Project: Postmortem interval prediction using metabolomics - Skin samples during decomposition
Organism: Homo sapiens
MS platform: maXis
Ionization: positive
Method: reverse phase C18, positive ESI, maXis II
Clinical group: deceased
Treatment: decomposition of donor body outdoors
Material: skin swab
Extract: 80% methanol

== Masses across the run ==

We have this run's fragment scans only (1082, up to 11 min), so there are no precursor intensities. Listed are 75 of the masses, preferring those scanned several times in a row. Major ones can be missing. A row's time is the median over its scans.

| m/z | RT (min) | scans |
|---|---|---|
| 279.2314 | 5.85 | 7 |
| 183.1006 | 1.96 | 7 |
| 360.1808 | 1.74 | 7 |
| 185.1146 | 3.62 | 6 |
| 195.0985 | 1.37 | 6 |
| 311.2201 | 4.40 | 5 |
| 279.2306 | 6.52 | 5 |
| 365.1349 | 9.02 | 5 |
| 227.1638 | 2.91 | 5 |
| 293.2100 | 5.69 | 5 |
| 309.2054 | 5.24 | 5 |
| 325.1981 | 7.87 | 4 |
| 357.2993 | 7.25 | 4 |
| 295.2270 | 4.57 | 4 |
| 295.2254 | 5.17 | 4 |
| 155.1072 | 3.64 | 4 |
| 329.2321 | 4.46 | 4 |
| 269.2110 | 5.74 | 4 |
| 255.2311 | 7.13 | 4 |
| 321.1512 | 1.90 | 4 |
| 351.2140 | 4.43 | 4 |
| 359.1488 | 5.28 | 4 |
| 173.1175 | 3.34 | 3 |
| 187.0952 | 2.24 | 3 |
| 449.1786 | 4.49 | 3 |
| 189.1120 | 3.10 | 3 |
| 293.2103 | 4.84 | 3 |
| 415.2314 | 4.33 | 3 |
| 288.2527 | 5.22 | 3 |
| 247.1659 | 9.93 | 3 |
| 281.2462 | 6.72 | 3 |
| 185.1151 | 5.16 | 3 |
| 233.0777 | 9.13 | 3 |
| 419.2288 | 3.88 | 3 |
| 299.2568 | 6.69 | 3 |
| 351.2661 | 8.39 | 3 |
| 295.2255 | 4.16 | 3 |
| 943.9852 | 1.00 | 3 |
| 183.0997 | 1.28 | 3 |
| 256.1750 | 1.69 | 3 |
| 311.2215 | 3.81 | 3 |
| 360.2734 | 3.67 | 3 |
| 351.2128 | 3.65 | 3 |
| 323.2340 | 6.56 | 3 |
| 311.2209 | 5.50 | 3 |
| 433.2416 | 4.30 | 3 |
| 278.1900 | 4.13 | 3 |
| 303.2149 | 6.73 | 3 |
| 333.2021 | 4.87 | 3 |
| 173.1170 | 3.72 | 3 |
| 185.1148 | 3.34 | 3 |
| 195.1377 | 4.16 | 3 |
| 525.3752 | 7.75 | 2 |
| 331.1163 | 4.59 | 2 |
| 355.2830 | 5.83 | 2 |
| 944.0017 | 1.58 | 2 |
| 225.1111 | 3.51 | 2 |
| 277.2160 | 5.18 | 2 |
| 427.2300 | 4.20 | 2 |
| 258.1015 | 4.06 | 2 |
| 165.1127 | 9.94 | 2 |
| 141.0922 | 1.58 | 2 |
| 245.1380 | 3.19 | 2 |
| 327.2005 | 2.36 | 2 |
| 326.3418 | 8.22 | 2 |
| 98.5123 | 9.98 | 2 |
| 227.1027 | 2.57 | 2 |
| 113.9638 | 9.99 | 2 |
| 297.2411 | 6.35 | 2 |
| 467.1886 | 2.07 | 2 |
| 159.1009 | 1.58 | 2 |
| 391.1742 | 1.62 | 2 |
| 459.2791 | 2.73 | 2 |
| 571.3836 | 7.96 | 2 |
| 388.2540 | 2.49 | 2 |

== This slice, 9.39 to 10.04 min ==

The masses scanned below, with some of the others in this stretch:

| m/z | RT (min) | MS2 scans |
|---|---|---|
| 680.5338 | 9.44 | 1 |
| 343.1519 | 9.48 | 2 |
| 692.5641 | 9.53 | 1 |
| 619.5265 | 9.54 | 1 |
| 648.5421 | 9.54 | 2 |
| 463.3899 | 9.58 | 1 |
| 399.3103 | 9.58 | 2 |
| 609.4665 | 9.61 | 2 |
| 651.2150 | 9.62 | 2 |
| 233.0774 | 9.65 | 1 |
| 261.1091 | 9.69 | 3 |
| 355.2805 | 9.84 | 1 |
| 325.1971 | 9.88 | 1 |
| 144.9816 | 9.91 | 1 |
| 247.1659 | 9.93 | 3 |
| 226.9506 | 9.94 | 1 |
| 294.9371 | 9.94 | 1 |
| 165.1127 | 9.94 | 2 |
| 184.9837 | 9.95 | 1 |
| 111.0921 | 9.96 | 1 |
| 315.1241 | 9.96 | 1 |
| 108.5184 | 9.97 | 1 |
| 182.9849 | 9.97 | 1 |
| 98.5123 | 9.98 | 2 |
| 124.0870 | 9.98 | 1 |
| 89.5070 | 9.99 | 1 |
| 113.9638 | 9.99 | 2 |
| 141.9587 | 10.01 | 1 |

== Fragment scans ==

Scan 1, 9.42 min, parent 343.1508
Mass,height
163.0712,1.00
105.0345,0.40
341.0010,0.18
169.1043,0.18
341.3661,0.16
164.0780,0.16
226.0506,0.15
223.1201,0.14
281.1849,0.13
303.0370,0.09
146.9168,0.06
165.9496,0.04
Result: [M+H]+ of C20H22O5, probably Di(propylene glycol) dibenzoate, CC(COCC(C)OC(=O)c1ccccc1)OC(=O)c1ccccc1. Much of the strong signal is not assigned to this ion.

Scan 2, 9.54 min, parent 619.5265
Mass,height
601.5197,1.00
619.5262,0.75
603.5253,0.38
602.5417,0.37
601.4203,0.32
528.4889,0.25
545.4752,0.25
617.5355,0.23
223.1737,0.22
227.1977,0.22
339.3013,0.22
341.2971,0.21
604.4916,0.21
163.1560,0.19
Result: Tentative composition C39H71O5+. Much of the strong signal is not assigned to this ion.

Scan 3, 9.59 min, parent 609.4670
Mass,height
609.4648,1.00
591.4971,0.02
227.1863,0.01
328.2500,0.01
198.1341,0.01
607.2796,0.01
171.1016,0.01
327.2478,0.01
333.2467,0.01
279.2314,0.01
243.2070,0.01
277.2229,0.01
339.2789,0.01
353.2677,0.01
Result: Tentative composition C34H66NaO7+. This ion alone may not settle the call.

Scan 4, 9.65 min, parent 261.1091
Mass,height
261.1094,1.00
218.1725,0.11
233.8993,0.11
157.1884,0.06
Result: Composition C13H18NaO4+; not identified further. This ion alone may not settle the call.

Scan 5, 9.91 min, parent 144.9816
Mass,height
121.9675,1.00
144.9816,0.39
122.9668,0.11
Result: Likely inorganic or metal-containing ion.

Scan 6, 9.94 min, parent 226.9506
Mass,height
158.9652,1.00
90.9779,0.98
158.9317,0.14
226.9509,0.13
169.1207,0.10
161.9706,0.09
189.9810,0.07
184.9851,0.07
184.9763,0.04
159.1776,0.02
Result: Likely salt cluster ion.

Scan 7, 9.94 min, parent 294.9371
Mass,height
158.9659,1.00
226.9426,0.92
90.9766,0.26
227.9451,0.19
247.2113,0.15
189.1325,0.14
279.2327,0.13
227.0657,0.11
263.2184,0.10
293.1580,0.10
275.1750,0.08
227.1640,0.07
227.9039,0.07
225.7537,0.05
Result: Likely salt cluster ion. A better scan would help confirm this.

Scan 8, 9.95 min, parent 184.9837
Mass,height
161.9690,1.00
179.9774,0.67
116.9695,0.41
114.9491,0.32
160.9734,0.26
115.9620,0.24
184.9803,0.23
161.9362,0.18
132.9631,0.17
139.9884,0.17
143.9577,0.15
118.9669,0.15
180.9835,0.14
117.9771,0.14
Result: Likely inorganic or metal-containing ion. A better scan would help confirm this.

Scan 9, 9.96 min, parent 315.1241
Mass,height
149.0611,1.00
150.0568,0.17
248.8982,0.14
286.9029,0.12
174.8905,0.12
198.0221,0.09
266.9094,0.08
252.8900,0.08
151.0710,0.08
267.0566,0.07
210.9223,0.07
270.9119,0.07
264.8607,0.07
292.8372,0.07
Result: [M+H]+ of C18H18O5, probably Diethylene glycol dibenzoate, O=C(OCCOCCOC(=O)c1ccccc1)c1ccccc1. A better scan would help confirm this.
Peak assignments:
  149.0611: C9H9O2+ (loss of C9H10O3)
Candidates for C18H18O5 [M+H]+, with the chance of each:
  Diethylene glycol dibenzoate, O=C(OCCOCCOC(=O)c1ccccc1)c1ccccc1, p=70%
  not listed, p=30%

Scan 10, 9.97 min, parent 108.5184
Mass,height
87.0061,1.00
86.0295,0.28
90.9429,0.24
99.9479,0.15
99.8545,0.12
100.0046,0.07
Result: Likely inorganic or metal-containing ion. A better scan would help confirm this.

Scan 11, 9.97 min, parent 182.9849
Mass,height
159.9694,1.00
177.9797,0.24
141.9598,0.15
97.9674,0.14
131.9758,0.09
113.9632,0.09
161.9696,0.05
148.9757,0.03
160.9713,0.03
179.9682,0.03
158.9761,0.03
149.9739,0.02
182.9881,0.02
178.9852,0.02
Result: Likely inorganic or metal-containing ion.

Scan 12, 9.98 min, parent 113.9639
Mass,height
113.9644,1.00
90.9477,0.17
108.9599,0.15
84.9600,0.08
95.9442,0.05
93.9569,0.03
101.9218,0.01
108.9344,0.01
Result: Reads as iron adduct ion (FeC2H4NO+). A better scan would help confirm this.

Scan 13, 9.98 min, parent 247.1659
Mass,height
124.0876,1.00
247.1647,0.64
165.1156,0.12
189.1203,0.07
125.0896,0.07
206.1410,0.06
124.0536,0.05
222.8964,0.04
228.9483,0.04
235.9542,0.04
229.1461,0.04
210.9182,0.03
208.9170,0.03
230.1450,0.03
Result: Composition C12H19N6+; not identified further. A better scan would help confirm this.
Peak assignments:
  124.0876: C6H10N3+ (loss of C6H9N3)
  206.1410: C10H16N5+ (loss of C2H3N)
  247.1647: precursor

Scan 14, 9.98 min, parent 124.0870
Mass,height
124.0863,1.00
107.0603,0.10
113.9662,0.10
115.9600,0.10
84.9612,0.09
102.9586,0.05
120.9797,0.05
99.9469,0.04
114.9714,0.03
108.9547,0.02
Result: Tentative composition C6H10N3+.

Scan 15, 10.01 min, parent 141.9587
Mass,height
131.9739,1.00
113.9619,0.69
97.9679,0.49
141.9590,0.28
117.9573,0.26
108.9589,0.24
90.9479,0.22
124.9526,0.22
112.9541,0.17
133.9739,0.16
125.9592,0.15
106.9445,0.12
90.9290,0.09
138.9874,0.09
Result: Likely inorganic or metal-containing ion.

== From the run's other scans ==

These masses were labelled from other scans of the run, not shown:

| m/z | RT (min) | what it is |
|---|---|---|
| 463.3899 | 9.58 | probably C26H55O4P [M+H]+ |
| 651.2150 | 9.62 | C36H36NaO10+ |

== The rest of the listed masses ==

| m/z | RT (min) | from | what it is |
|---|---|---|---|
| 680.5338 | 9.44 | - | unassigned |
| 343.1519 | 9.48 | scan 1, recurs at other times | likely Di(propylene glycol) dibenzoate, C20H22O5 [M+H]+ (the spectrum may be mixed), usually a lab contaminant (perhaps background, or a peak's tail) |
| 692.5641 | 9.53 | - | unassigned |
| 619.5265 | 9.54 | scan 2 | tentatively C39H71O5+ (the spectrum may be mixed) |
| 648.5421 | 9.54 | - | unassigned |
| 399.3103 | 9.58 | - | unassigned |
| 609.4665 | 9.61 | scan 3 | tentatively C34H66NaO7+ |
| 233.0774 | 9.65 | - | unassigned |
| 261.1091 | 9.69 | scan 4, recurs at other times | probably C13H18NaO4+ (perhaps background, or a peak's tail) |
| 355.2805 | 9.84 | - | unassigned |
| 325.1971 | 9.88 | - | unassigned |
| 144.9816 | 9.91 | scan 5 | probably an inorganic or metal-containing ion |
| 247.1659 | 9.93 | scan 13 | probably C12H19N6+ |
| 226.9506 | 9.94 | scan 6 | probably a salt cluster ion |
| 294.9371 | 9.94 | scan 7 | probably a salt cluster ion |
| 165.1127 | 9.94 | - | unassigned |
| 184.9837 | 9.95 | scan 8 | probably an inorganic or metal-containing ion |
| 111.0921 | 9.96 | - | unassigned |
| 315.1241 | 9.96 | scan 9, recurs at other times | likely Diethylene glycol dibenzoate, C18H18O5 [M+H]+, usually a lab contaminant (perhaps background, or a peak's tail) |
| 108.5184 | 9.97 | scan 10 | probably an inorganic or metal-containing ion |
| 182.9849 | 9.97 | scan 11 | probably an inorganic or metal-containing ion |
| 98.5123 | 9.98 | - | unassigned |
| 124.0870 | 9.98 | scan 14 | tentatively C6H10N3+ |
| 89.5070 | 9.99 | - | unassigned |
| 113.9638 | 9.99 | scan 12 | probably an iron adduct ion |
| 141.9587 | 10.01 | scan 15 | probably an inorganic or metal-containing ion |